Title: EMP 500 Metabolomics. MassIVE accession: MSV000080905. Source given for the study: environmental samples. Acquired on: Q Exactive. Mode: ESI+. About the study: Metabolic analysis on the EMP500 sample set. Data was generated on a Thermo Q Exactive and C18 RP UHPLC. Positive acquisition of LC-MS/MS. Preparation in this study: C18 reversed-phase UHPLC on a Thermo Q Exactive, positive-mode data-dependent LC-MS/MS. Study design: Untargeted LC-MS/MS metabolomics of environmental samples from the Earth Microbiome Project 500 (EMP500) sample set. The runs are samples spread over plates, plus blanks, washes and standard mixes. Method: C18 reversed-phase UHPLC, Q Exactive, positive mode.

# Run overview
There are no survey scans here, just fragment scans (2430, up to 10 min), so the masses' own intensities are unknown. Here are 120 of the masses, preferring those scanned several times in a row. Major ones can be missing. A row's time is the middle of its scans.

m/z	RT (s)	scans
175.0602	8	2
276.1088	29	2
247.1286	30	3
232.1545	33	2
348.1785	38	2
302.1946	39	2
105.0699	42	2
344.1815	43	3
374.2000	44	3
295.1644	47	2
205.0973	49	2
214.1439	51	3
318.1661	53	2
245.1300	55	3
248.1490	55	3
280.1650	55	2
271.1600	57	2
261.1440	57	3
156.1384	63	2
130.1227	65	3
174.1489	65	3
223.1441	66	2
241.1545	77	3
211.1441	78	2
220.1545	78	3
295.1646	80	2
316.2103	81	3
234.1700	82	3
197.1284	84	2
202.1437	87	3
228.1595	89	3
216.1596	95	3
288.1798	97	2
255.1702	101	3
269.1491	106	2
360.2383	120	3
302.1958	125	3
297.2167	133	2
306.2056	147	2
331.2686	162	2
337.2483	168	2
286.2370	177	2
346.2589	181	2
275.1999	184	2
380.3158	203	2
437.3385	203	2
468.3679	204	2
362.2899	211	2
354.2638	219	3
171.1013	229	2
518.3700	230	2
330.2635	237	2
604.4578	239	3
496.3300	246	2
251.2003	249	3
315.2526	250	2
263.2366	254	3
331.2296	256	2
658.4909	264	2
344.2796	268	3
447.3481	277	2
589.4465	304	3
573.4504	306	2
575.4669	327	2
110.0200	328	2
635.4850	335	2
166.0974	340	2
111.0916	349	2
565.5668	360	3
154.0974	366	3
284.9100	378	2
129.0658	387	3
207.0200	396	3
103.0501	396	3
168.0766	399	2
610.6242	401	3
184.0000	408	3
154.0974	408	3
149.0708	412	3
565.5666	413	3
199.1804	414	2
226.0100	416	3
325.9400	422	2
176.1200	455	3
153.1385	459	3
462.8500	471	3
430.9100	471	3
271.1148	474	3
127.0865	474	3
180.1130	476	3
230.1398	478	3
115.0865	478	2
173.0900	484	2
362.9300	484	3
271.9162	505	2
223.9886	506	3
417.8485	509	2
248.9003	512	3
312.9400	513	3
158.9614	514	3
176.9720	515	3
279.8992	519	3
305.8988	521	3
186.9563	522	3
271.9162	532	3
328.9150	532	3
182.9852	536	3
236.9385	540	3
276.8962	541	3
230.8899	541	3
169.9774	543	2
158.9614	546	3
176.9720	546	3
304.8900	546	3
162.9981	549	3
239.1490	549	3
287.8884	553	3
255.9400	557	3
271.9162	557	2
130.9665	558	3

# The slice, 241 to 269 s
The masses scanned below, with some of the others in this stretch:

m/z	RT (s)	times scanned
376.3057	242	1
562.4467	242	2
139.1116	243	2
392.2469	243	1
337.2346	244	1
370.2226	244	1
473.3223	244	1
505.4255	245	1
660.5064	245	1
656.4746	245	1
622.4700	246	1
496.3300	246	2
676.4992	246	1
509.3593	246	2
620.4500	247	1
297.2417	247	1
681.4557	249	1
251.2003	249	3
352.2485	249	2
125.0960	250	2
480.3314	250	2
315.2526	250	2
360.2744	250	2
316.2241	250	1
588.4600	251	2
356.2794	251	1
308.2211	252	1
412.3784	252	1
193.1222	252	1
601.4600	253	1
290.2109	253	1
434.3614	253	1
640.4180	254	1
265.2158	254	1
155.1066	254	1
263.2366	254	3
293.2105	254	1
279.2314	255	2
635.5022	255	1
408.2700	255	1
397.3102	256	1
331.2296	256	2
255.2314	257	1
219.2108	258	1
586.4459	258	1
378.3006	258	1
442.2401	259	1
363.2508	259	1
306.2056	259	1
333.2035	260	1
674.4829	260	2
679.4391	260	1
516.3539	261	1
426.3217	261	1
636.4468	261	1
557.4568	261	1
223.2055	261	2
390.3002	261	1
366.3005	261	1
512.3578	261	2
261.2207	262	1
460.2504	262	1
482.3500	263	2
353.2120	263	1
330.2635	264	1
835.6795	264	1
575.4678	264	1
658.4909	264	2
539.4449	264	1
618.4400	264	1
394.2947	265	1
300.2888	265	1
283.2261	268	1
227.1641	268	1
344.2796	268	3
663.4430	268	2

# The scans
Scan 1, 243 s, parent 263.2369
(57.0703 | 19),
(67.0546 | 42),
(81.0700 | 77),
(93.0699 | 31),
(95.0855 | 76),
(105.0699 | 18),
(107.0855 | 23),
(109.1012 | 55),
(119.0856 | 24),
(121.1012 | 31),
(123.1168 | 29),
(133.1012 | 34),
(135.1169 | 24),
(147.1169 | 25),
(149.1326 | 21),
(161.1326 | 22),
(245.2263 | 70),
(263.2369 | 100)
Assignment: Composition C18H31O+; not identified further.
Assigned peaks: m/z 57.0703 C4H9+ | m/z 67.0546 C5H7+ (loss of C13H24O) | m/z 81.0700 C6H9+ (loss of C12H22O) | m/z 93.0699 C7H9+ (loss of C11H22O) | m/z 95.0855 C7H11+ (loss of C11H20O) | m/z 105.0699 C8H9+ (loss of C10H22O) | m/z 107.0855 C8H11+ (loss of C10H20O) | m/z 109.1012 C8H13+ (loss of C10H18O) | m/z 119.0856 C9H11+ (loss of C9H20O) | m/z 123.1168 C9H15+ (loss of C9H16O) | m/z 133.1012 C10H13+ (loss of C8H18O) | m/z 135.1169 C10H15+ (loss of C8H16O) | m/z 147.1169 C11H15+ (loss of C7H16O) | m/z 149.1326 C11H17+ (loss of C7H14O) | m/z 161.1326 C12H17+ (loss of C6H14O) | m/z 245.2263 C18H29+ (loss of H2O) | m/z 263.2369 precursor

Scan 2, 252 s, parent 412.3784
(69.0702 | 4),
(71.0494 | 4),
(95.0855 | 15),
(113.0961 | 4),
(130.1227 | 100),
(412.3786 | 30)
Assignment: Composition C25H50NO3+; not identified further.
Assigned peaks: m/z 95.0855 C7H11+ | m/z 113.0961 C7H13O+ | m/z 130.1227 C7H16NO+ | m/z 412.3786 precursor

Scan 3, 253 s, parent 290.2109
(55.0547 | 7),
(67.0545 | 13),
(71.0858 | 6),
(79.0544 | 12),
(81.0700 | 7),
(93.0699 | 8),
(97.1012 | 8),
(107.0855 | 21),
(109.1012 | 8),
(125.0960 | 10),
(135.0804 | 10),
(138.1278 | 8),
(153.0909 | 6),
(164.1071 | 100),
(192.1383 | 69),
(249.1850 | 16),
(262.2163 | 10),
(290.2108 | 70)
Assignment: Composition C18H28NO2+; not identified further.
Assigned peaks: m/z 55.0547 C4H7+ | m/z 67.0545 C5H7+ | m/z 71.0858 C5H11+ | m/z 79.0544 C6H7+ | m/z 81.0700 C6H9+ | m/z 93.0699 C7H9+ (loss of C11H19NO2) | m/z 97.1012 C7H13+ (loss of C11H15NO2) | m/z 107.0855 C8H11+ (loss of C10H17NO2) | m/z 109.1012 C8H13+ (loss of C10H15NO2) | m/z 125.0960 C8H13O+ (loss of C10H15NO) | m/z 135.0804 C9H11O+ (loss of C9H17NO) | m/z 138.1278 C9H16N+ (loss of C9H12O2) | m/z 153.0909 C9H13O2+ (loss of C9H15N) | m/z 164.1071 C10H14NO+ (loss of C8H14O) | m/z 192.1383 C12H18NO+ (loss of C6H10O) | m/z 249.1850 C16H25O2+ (loss of C2H3N) | m/z 262.2163 C17H28NO+ (loss of CO) | m/z 290.2108 precursor

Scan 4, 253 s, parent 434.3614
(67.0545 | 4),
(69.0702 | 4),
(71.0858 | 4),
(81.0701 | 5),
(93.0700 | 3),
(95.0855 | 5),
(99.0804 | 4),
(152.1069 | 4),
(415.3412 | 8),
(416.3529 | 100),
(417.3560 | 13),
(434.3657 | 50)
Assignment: Composition C27H48NO3+; not identified further.
Assigned peaks: m/z 67.0545 C5H7+ | m/z 69.0702 C5H9+ | m/z 71.0858 C5H11+ | m/z 81.0701 C6H9+ | m/z 95.0855 C7H11+ | m/z 152.1069 C9H14NO+ | m/z 416.3529 C27H46NO2+ (loss of H2O) | m/z 434.3657 precursor

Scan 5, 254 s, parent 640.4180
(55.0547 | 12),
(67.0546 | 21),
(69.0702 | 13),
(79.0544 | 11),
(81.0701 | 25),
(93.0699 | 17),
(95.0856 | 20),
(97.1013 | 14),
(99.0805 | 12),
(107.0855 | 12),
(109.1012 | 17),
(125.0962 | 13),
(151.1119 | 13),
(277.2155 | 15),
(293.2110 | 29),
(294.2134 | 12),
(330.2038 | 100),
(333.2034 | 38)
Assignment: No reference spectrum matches. No confident formula. Small ions: 151.1119 C10H15O+, 125.0962 C8H13O+, 109.1012 C8H13+, 107.0855 C8H11+, 97.1013 C7H13+, 95.0856 C7H11+, 93.0699 C7H9+, 81.0701 C6H9+, 79.0544 C6H7+, 69.0702 C5H9+, 67.0546 C5H7+, 55.0547 C4H7+.

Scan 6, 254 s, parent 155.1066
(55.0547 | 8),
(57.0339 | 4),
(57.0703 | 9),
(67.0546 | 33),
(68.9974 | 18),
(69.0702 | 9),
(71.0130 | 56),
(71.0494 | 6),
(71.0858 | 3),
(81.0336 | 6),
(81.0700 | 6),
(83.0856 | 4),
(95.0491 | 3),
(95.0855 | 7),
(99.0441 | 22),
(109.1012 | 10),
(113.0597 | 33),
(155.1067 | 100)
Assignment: Composition C9H15O2+; not identified further.
Assigned peaks: m/z 55.0547 C4H7+ (loss of C5H8O2) | m/z 57.0339 C3H5O+ (loss of C6H10O) | m/z 57.0703 C4H9+ (loss of C5H6O2) | m/z 67.0546 C5H7+ (loss of C4H8O2) | m/z 68.9974 C3HO2+ (loss of C6H14) | m/z 69.0702 C5H9+ (loss of C4H6O2) | m/z 71.0130 C3H3O2+ (loss of C6H12) | m/z 71.0494 C4H7O+ (loss of C5H8O) | m/z 71.0858 C5H11+ (loss of C4H4O2) | m/z 81.0336 C5H5O+ (loss of C4H10O) | m/z 81.0700 C6H9+ (loss of C3H6O2) | m/z 83.0856 C6H11+ (loss of C3H4O2) | m/z 95.0491 C6H7O+ (loss of C3H8O) | m/z 95.0855 C7H11+ (loss of C2H4O2) | m/z 99.0441 C5H7O2+ (loss of C4H8) | m/z 109.1012 C8H13+ (loss of CH2O2) | m/z 113.0597 C6H9O2+ (loss of C3H6) | m/z 155.1067 precursor

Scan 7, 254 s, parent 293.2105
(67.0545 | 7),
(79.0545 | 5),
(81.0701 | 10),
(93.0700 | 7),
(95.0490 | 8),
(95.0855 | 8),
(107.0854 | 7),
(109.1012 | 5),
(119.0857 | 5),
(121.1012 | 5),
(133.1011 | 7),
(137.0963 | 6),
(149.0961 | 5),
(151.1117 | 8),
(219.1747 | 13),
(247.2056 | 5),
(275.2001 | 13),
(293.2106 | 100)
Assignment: Composition C18H29O3+; not identified further.
Assigned peaks: m/z 67.0545 C5H7+ | m/z 79.0545 C6H7+ | m/z 81.0701 C6H9+ | m/z 93.0700 C7H9+ | m/z 95.0490 C6H7O+ (loss of C12H22O2) | m/z 95.0855 C7H11+ (loss of C11H18O3) | m/z 107.0854 C8H11+ (loss of C10H18O3) | m/z 109.1012 C8H13+ (loss of C10H16O3) | m/z 119.0857 C9H11+ (loss of C9H18O3) | m/z 133.1011 C10H13+ (loss of C8H16O3) | m/z 137.0963 C9H13O+ (loss of C9H16O2) | m/z 149.0961 C10H13O+ (loss of C8H16O2) | m/z 151.1117 C10H15O+ (loss of C8H14O2) | m/z 219.1747 C15H23O+ (loss of C3H6O2) | m/z 247.2056 C17H27O+ (loss of CH2O2) | m/z 275.2001 C18H27O2+ (loss of H2O) | m/z 293.2106 precursor

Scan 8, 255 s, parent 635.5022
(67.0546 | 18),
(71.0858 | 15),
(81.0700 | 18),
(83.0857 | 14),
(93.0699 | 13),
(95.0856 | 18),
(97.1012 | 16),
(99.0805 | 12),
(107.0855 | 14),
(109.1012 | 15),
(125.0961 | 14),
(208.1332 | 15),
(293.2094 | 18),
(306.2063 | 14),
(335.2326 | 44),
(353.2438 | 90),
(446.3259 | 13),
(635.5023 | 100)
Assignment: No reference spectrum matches. No confident formula. Small ions: 109.1012 C8H13+, 107.0855 C8H11+, 97.1012 C7H13+, 95.0856 C7H11+, 93.0699 C7H9+, 83.0857 C6H11+, 81.0700 C6H9+, 71.0858 C5H11+, 67.0546 C5H7+.

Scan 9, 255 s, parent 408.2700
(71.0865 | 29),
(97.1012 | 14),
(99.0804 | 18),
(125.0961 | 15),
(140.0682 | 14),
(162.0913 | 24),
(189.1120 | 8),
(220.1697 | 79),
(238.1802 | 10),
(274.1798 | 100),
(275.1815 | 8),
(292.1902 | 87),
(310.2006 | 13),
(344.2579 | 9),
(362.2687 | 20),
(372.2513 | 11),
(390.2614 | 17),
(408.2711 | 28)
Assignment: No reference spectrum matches. No confident formula. Neutral losses: H2O to 390.2614. Small ions: 97.1012 C7H13+.

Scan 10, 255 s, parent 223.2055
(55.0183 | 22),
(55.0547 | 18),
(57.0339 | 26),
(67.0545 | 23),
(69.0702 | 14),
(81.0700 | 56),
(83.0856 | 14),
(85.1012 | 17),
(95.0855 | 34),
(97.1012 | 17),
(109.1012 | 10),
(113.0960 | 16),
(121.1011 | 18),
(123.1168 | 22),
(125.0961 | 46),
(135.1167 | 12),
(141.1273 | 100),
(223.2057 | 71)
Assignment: Composition C15H27O+; not identified further.
Assigned peaks: m/z 55.0183 C3H3O+ (loss of C12H24) | m/z 55.0547 C4H7+ (loss of C11H20O) | m/z 57.0339 C3H5O+ (loss of C12H22) | m/z 67.0545 C5H7+ (loss of C10H20O) | m/z 69.0702 C5H9+ (loss of C10H18O) | m/z 81.0700 C6H9+ (loss of C9H18O) | m/z 83.0856 C6H11+ (loss of C9H16O) | m/z 85.1012 C6H13+ (loss of C9H14O) | m/z 95.0855 C7H11+ (loss of C8H16O) | m/z 97.1012 C7H13+ (loss of C8H14O) | m/z 109.1012 C8H13+ (loss of C7H14O) | m/z 113.0960 C7H13O+ (loss of C8H14) | m/z 123.1168 C9H15+ (loss of C6H12O) | m/z 125.0961 C8H13O+ (loss of C7H14) | m/z 135.1167 C10H15+ (loss of C5H12O) | m/z 141.1273 C9H17O+ (loss of C6H10) | m/z 223.2057 precursor

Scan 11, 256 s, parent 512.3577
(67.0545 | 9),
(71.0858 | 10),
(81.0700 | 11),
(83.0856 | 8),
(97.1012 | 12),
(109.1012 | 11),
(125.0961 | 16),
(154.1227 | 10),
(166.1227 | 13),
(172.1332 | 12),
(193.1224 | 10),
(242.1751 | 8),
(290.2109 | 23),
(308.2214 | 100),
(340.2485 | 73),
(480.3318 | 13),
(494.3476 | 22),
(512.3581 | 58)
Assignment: Composition C28H50NO7+; not identified further.
Assigned peaks: m/z 67.0545 C5H7+ | m/z 71.0858 C5H11+ | m/z 81.0700 C6H9+ | m/z 83.0856 C6H11+ | m/z 97.1012 C7H13+ | m/z 109.1012 C8H13+ | m/z 125.0961 C8H13O+ | m/z 154.1227 C9H16NO+ | m/z 166.1227 C10H16NO+ | m/z 172.1332 C9H18NO2+ | m/z 193.1224 C12H17O2+ | m/z 242.1751 C13H24NO3+ | m/z 290.2109 C18H28NO2+ | m/z 308.2214 C18H30NO3+ | m/z 340.2485 C19H34NO4+ (loss of C9H16O3) | m/z 480.3318 C27H46NO6+ (loss of CH4O) | m/z 494.3476 C28H48NO6+ (loss of H2O) | m/z 512.3581 precursor

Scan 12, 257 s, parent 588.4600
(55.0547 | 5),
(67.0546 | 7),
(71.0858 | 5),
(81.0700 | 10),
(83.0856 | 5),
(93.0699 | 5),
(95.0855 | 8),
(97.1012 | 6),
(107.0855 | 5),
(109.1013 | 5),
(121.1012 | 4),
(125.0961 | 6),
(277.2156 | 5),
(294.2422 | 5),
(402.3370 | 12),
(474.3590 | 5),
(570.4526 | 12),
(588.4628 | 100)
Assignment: Formula only (level 4): ion C36H62NO5+; adduct uncertain.
Assigned peaks: m/z 55.0547 C4H7+ | m/z 67.0546 C5H7+ | m/z 71.0858 C5H11+ | m/z 81.0700 C6H9+ | m/z 83.0856 C6H11+ | m/z 93.0699 C7H9+ | m/z 95.0855 C7H11+ | m/z 97.1012 C7H13+ | m/z 107.0855 C8H11+ | m/z 109.1013 C8H13+ | m/z 125.0961 C8H13O+ | m/z 277.2156 C18H29O2+ | m/z 294.2422 C18H32NO2+ | m/z 402.3370 C26H44NO2+ (loss of C10H18O3) | m/z 474.3590 C29H48NO4+ (loss of C7H14O) | m/z 570.4526 C36H60NO4+ (loss of H2O) | m/z 588.4628 precursor

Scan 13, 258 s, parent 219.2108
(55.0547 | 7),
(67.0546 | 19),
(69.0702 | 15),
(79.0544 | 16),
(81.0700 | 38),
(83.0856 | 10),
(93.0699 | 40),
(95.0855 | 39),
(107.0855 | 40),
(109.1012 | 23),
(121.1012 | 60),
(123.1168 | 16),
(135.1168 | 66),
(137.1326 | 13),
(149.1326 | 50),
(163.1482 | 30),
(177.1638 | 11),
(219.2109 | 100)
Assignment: Composition C16H27+; not identified further.
Assigned peaks: m/z 55.0547 C4H7+ (loss of C12H20) | m/z 67.0546 C5H7+ (loss of C11H20) | m/z 69.0702 C5H9+ (loss of C11H18) | m/z 79.0544 C6H7+ (loss of C10H20) | m/z 81.0700 C6H9+ (loss of C10H18) | m/z 83.0856 C6H11+ (loss of C10H16) | m/z 93.0699 C7H9+ (loss of C9H18) | m/z 95.0855 C7H11+ (loss of C9H16) | m/z 107.0855 C8H11+ (loss of C8H16) | m/z 109.1012 C8H13+ (loss of C8H14) | m/z 123.1168 C9H15+ (loss of C7H12) | m/z 135.1168 C10H15+ (loss of C6H12) | m/z 137.1326 C10H17+ (loss of C6H10) | m/z 149.1326 C11H17+ (loss of C5H10) | m/z 163.1482 C12H19+ (loss of C4H8) | m/z 177.1638 C13H21+ (loss of C3H6) | m/z 219.2109 precursor

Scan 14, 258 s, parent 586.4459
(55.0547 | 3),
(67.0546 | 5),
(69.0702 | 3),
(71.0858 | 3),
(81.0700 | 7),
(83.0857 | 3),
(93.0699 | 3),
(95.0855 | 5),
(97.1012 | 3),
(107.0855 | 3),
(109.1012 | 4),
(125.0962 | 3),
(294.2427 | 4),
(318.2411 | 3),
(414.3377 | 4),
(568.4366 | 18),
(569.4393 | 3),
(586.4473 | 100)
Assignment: The ion is best explained as C36H60NO5+.
Assigned peaks: m/z 55.0547 C4H7+ | m/z 67.0546 C5H7+ | m/z 69.0702 C5H9+ | m/z 71.0858 C5H11+ | m/z 81.0700 C6H9+ | m/z 83.0857 C6H11+ | m/z 93.0699 C7H9+ | m/z 95.0855 C7H11+ | m/z 97.1012 C7H13+ | m/z 107.0855 C8H11+ | m/z 109.1012 C8H13+ | m/z 125.0962 C8H13O+ | m/z 294.2427 C18H32NO2+ | m/z 318.2411 C20H32NO2+ | m/z 414.3377 C27H44NO2+ (loss of C9H16O3) | m/z 568.4366 C36H58NO4+ (loss of H2O) | m/z 586.4473 precursor

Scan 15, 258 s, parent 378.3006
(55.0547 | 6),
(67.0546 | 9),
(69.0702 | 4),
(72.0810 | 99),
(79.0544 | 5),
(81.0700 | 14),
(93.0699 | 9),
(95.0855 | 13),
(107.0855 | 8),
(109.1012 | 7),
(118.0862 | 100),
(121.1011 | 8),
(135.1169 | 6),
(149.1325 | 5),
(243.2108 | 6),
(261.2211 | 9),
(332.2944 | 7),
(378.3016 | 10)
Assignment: Composition C23H40NO3+; not identified further.
Assigned peaks: m/z 55.0547 C4H7+ | m/z 67.0546 C5H7+ | m/z 69.0702 C5H9+ | m/z 72.0810 C4H10N+ | m/z 79.0544 C6H7+ | m/z 81.0700 C6H9+ | m/z 93.0699 C7H9+ | m/z 95.0855 C7H11+ | m/z 107.0855 C8H11+ | m/z 109.1012 C8H13+ | m/z 118.0862 C5H12NO2+ | m/z 135.1169 C10H15+ | m/z 149.1325 C11H17+ | m/z 243.2108 C18H27+ (loss of C5H13NO3) | m/z 261.2211 C18H29O+ (loss of C5H11NO2) | m/z 332.2944 C22H38NO+ (loss of CH2O2) | m/z 378.3016 precursor

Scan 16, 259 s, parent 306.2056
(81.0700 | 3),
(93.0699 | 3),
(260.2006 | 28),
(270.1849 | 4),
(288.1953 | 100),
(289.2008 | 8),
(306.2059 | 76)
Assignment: Composition C18H28NO3+; not identified further.
Assigned peaks: m/z 260.2006 C17H26NO+ (loss of CH2O2) | m/z 270.1849 C18H24NO+ (loss of 2 H2O) | m/z 288.1953 C18H26NO2+ (loss of H2O) | m/z 306.2059 precursor

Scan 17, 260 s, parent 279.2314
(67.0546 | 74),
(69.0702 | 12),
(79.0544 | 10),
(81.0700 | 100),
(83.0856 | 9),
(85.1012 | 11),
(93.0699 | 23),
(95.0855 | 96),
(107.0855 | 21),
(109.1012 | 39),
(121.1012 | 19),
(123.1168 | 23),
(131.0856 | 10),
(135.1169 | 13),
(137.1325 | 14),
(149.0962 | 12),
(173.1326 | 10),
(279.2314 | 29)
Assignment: Composition C18H31O2+; not identified further.
Assigned peaks: m/z 67.0546 C5H7+ | m/z 69.0702 C5H9+ | m/z 79.0544 C6H7+ | m/z 81.0700 C6H9+ (loss of C12H22O2) | m/z 83.0856 C6H11+ (loss of C12H20O2) | m/z 85.1012 C6H13+ (loss of C12H18O2) | m/z 93.0699 C7H9+ (loss of C11H22O2) | m/z 95.0855 C7H11+ (loss of C11H20O2) | m/z 107.0855 C8H11+ (loss of C10H20O2) | m/z 109.1012 C8H13+ (loss of C10H18O2) | m/z 123.1168 C9H15+ (loss of C9H16O2) | m/z 131.0856 C10H11+ | m/z 135.1169 C10H15+ (loss of C8H16O2) | m/z 137.1325 C10H17+ (loss of C8H14O2) | m/z 149.0962 C10H13O+ (loss of C8H18O) | m/z 279.2314 precursor

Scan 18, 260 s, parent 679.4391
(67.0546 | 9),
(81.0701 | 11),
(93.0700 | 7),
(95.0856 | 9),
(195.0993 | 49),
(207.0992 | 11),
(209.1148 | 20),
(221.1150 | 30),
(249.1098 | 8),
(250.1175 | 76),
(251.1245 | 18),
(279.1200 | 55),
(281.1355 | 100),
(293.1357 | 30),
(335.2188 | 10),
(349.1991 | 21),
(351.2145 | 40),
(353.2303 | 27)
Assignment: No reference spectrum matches. Candidate ion formulas, none certain: C36H64NaO10+ 0.19. Small ions: 95.0856 C7H11+, 93.0700 C7H9+, 81.0701 C6H9+, 67.0546 C5H7+.

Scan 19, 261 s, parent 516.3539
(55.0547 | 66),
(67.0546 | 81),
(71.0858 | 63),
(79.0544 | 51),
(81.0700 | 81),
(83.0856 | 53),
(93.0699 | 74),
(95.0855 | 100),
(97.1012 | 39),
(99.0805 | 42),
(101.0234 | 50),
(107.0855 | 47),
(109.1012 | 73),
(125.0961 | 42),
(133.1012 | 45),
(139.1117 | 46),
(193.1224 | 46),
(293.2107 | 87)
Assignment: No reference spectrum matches. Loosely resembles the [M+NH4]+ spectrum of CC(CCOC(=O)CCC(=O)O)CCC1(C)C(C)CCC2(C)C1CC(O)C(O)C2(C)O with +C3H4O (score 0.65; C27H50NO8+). Candidate ion formulas, none certain: C27H50NO8+ 0.35. Small ions: 133.1012 C10H13+, 109.1012 C8H13+, 107.0855 C8H11+, 101.0234 C4H5O3+, 97.1012 C7H13+, 95.0855 C7H11+, 93.0699 C7H9+, 83.0856 C6H11+, 81.0700 C6H9+, 79.0544 C6H7+, 71.0858 C5H11+, 67.0546 C5H7+, 55.0547 C4H7+.

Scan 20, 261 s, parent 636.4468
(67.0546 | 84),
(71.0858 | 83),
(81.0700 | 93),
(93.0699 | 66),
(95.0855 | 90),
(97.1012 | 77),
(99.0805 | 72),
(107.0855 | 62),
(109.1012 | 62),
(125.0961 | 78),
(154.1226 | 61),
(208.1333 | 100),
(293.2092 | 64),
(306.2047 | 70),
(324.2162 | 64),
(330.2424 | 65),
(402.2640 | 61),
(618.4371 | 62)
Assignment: Ion formula probably C36H62NO8+.
Assigned peaks: m/z 67.0546 C5H7+ | m/z 71.0858 C5H11+ | m/z 81.0700 C6H9+ | m/z 93.0699 C7H9+ | m/z 95.0855 C7H11+ | m/z 97.1012 C7H13+ | m/z 99.0805 C6H11O+ | m/z 107.0855 C8H11+ | m/z 109.1012 C8H13+ | m/z 125.0961 C8H13O+ | m/z 154.1226 C9H16NO+ | m/z 208.1333 C12H18NO2+ | m/z 306.2047 C18H28NO3+ | m/z 324.2162 C18H30NO4+ | m/z 330.2424 C21H32NO2+ | m/z 402.2640 C24H36NO4+ | m/z 618.4371 C36H60NO7+ (loss of H2O)

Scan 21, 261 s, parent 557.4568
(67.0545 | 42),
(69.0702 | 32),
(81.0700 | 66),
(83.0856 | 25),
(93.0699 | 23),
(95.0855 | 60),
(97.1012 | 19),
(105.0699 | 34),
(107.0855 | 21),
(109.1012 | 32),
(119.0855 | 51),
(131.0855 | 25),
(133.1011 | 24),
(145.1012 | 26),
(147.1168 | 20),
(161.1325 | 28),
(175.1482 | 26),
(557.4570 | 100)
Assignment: Composition C36H61O4+; not identified further.
Assigned peaks: m/z 67.0545 C5H7+ | m/z 69.0702 C5H9+ | m/z 81.0700 C6H9+ | m/z 83.0856 C6H11+ | m/z 93.0699 C7H9+ | m/z 95.0855 C7H11+ | m/z 97.1012 C7H13+ | m/z 105.0699 C8H9+ | m/z 107.0855 C8H11+ | m/z 109.1012 C8H13+ | m/z 119.0855 C9H11+ | m/z 131.0855 C10H11+ | m/z 133.1011 C10H13+ | m/z 145.1012 C11H13+ | m/z 147.1168 C11H15+ | m/z 161.1325 C12H17+ | m/z 175.1482 C13H19+ | m/z 557.4570 precursor

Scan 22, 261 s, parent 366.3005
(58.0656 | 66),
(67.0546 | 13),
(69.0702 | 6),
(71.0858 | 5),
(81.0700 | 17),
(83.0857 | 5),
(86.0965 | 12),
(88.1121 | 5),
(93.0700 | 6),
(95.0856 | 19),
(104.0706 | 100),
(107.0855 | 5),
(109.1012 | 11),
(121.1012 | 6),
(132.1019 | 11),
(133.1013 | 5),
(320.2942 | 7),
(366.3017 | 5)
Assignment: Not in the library, but it fragments like FA 18:2 amide of norvaline offset by -14.0157 = -CH2. That gives C22H39NO3 ([M+H]+). Most simply one CH2 fewer (demethylated form or lower homolog), position undetermined. The scaffold is a hypothesis.
Assigned peaks: m/z 58.0656 C3H8N+ | m/z 67.0546 C5H7+ | m/z 69.0702 C5H9+ | m/z 71.0858 C5H11+ | m/z 81.0700 C6H9+ | m/z 83.0857 C6H11+ | m/z 93.0700 C7H9+ | m/z 95.0856 C7H11+ | m/z 104.0706 C4H10NO2+ | m/z 107.0855 C8H11+ | m/z 109.1012 C8H13+ | m/z 133.1013 C10H13+ | m/z 320.2942 C21H38NO+ (loss of CH2O2) | m/z 366.3017 precursor

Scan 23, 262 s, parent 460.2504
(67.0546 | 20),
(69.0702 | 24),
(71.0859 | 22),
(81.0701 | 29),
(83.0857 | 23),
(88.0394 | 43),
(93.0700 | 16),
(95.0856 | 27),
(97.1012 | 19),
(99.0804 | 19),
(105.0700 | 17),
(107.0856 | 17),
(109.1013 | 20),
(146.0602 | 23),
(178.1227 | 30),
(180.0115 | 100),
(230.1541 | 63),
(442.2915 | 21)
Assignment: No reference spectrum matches. Candidate ion formulas, none certain: C26H38NO4S+ 0.63. The first would be C26H37NO4S as [M+H]+. Assuming C26H38NO4S+: fragment formulas: 230.1541 C15H20NO+, 180.0115 C8H6NO2S+, 178.1227 C11H16NO+, 146.0602 C9H8NO+, 109.1013 C8H13+, 107.0856 C8H11+, 105.0700 C8H9+, 99.0804 C6H11O+, 97.1012 C7H13+, 95.0856 C7H11+, 93.0700 C7H9+, 88.0394 C3H6NO2+, 83.0857 C6H11+, 81.0701 C6H9+, 71.0859 C5H11+, 69.0702 C5H9+, 67.0546 C5H7+.

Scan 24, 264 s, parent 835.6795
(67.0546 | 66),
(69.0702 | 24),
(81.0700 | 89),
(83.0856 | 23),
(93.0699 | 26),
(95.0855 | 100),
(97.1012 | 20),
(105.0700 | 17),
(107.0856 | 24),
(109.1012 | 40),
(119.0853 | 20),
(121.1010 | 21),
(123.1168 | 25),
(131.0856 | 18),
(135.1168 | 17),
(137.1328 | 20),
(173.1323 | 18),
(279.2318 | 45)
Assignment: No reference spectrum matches. No confident formula. Small ions: 173.1323 C13H17+, 137.1328 C10H17+, 135.1168 C10H15+, 131.0856 C10H11+, 123.1168 C9H15+, 119.0853 C9H11+, 109.1012 C8H13+, 107.0856 C8H11+, 105.0700 C8H9+, 97.1012 C7H13+, 95.0855 C7H11+, 93.0699 C7H9+, 83.0856 C6H11+, 81.0700 C6H9+, 69.0702 C5H9+, 67.0546 C5H7+.

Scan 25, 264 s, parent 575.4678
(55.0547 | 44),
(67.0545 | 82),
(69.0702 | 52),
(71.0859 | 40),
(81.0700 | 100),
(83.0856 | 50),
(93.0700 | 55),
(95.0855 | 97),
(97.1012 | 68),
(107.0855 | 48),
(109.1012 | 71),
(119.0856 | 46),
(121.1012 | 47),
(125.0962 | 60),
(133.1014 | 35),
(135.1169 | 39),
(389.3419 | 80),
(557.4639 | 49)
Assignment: Ion formula probably C36H63O5+.
Assigned peaks: m/z 55.0547 C4H7+ | m/z 67.0545 C5H7+ | m/z 69.0702 C5H9+ | m/z 71.0859 C5H11+ | m/z 81.0700 C6H9+ | m/z 83.0856 C6H11+ | m/z 93.0700 C7H9+ | m/z 95.0855 C7H11+ | m/z 97.1012 C7H13+ | m/z 107.0855 C8H11+ | m/z 109.1012 C8H13+ | m/z 119.0856 C9H11+ | m/z 125.0962 C8H13O+ | m/z 133.1014 C10H13+ | m/z 135.1169 C10H15+ | m/z 389.3419 C26H45O2+ (loss of C10H18O3)

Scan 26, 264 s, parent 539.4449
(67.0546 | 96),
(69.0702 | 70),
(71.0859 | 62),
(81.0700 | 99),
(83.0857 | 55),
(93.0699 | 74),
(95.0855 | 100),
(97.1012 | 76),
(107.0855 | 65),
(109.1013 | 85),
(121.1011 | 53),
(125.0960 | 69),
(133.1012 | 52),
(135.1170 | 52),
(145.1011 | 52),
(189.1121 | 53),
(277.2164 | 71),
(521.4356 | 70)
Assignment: Level 4: C36H59O3+.
Assigned peaks: m/z 67.0546 C5H7+ | m/z 69.0702 C5H9+ | m/z 71.0859 C5H11+ | m/z 81.0700 C6H9+ | m/z 83.0857 C6H11+ | m/z 93.0699 C7H9+ | m/z 95.0855 C7H11+ | m/z 97.1012 C7H13+ | m/z 107.0855 C8H11+ | m/z 109.1013 C8H13+ | m/z 125.0960 C8H13O+ | m/z 133.1012 C10H13+ | m/z 135.1170 C10H15+ | m/z 145.1011 C11H13+ | m/z 277.2164 C18H29O2+ | m/z 521.4356 C36H57O2+ (loss of H2O)

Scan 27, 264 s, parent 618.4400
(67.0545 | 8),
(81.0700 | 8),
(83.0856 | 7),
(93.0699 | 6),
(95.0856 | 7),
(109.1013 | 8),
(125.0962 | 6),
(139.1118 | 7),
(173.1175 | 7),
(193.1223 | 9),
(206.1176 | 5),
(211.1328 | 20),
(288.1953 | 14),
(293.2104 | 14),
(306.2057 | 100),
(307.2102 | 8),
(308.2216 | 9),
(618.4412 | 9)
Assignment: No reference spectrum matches. No confident formula. Small ions: 173.1175 C9H17O3+, 125.0962 C8H13O+, 109.1013 C8H13+, 95.0856 C7H11+, 93.0699 C7H9+, 83.0856 C6H11+, 81.0700 C6H9+, 67.0545 C5H7+.

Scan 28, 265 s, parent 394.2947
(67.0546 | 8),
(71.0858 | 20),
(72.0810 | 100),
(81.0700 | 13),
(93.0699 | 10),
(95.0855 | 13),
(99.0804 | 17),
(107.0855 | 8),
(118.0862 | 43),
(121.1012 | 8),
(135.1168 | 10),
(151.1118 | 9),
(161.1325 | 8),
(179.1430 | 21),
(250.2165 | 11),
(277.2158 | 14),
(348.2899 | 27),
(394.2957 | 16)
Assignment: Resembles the [M+H]+ spectrum of FA 18:3 amide of norvaline (m/z 378.3003); the precursor differs by +O. So [M+H]+ of C23H39NO4. Reads as an extra oxygen (hydroxylated or oxidized form). The scaffold is a hypothesis.
Assigned peaks: m/z 67.0546 C5H7+ | m/z 71.0858 C5H11+ | m/z 72.0810 C4H10N+ | m/z 81.0700 C6H9+ | m/z 93.0699 C7H9+ | m/z 95.0855 C7H11+ | m/z 99.0804 C6H11O+ | m/z 107.0855 C8H11+ | m/z 118.0862 C5H12NO2+ | m/z 135.1168 C10H15+ | m/z 151.1118 C10H15O+ | m/z 161.1325 C12H17+ | m/z 179.1430 C12H19O+ | m/z 277.2158 C18H29O2+ (loss of C5H11NO2) | m/z 348.2899 C22H38NO2+ (loss of CH2O2) | m/z 394.2957 precursor

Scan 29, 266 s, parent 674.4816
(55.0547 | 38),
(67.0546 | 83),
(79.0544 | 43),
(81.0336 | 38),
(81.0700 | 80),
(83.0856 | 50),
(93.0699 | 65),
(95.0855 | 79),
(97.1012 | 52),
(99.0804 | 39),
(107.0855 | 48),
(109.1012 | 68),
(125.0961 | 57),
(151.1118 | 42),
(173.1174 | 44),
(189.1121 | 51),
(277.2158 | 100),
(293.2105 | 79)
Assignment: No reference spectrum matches. Candidate ion formulas, none certain: C36H68NO10+ 0.58. The first would be C36H64O10 as [M+NH4]+. Assuming C36H68NO10+: assigned product ions: 293.2105 C18H29O3+, 277.2158 C18H29O2+, 189.1121 C9H17O4+, 173.1174 C9H17O3+, 151.1118 C10H15O+, 125.0961 C8H13O+, 109.1012 C8H13+, 107.0855 C8H11+, 99.0804 C6H11O+, 97.1012 C7H13+, 95.0855 C7H11+, 93.0699 C7H9+, 83.0856 C6H11+, 81.0700 C6H9+, 81.0336 C5H5O+, 79.0544 C6H7+, 67.0546 C5H7+, 55.0547 C4H7+.

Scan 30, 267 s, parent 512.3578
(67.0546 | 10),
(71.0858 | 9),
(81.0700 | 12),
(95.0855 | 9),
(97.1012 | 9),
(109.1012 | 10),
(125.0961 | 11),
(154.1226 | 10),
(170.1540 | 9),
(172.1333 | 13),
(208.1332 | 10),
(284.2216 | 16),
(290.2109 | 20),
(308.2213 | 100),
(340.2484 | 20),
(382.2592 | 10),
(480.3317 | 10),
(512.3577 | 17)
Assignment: Composition C28H50NO7+; not identified further.
Assigned peaks: m/z 67.0546 C5H7+ | m/z 71.0858 C5H11+ | m/z 81.0700 C6H9+ | m/z 95.0855 C7H11+ | m/z 97.1012 C7H13+ | m/z 109.1012 C8H13+ | m/z 125.0961 C8H13O+ | m/z 154.1226 C9H16NO+ | m/z 170.1540 C10H20NO+ | m/z 172.1333 C9H18NO2+ | m/z 208.1332 C12H18NO2+ | m/z 284.2216 C16H30NO3+ | m/z 290.2109 C18H28NO2+ | m/z 308.2213 C18H30NO3+ | m/z 340.2484 C19H34NO4+ (loss of C9H16O3) | m/z 382.2592 C21H36NO5+ (loss of C7H14O2) | m/z 480.3317 C27H46NO6+ (loss of CH4O) | m/z 512.3577 precursor

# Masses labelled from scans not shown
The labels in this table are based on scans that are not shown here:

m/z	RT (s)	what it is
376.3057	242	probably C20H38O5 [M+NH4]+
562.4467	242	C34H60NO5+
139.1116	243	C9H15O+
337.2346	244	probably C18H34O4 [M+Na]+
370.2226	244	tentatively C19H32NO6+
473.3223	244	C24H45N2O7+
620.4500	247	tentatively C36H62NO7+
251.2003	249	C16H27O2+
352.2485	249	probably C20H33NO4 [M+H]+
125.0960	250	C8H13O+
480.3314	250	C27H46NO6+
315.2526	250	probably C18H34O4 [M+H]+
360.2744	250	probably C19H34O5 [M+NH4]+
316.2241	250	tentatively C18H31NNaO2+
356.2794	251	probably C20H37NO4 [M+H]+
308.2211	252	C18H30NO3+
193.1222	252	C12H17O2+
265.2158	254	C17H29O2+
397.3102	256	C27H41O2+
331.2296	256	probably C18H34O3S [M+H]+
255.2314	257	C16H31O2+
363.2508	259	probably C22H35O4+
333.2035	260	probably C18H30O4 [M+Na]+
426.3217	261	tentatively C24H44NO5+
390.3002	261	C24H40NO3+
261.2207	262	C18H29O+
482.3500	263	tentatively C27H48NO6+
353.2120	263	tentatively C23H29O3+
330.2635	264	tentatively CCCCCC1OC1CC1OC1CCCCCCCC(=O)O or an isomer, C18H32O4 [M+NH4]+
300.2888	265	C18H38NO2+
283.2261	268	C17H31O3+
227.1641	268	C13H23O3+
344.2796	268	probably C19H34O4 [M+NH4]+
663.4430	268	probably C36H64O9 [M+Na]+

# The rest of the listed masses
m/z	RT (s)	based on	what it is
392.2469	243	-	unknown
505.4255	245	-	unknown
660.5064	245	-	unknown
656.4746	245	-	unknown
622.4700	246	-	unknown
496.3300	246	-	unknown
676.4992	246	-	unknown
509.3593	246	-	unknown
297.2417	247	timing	probably [M+H-H2O]+ of the molecule that gives 315.2526 (C18H34O4)
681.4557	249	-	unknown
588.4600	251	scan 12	C36H62NO5+
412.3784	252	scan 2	C25H50NO3+
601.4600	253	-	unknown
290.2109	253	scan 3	C18H28NO2+
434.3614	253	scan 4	C27H48NO3+
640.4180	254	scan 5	unknown
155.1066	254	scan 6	C9H15O2+
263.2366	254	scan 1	C18H31O+
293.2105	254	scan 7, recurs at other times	C18H29O3+ (perhaps background, or a peak's tail)
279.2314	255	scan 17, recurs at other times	C18H31O2+ (perhaps background, or a peak's tail)
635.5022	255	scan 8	unknown
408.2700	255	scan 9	unknown
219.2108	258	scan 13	C16H27+
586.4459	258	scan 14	C36H60NO5+
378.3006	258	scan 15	C23H40NO3+
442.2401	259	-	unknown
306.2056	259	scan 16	C18H28NO3+
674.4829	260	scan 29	unknown
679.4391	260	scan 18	unknown
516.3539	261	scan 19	unknown
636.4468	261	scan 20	tentatively C36H62NO8+
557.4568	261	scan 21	C36H61O4+
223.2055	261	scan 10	C15H27O+
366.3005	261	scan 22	probably C22H39NO3 [M+H]+
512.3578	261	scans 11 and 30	C28H50NO7+
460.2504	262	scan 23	unknown
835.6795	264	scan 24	unknown
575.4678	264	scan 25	tentatively C36H63O5+
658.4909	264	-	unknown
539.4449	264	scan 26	C36H59O3+
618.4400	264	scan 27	unknown
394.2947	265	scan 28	probably C23H39NO4 [M+H]+

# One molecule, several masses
- At 250 s, 2 masses probably come from one molecule, C18H34O4: 315.2526 [M+H]+ and 297.2417 [M+H-H2O]+.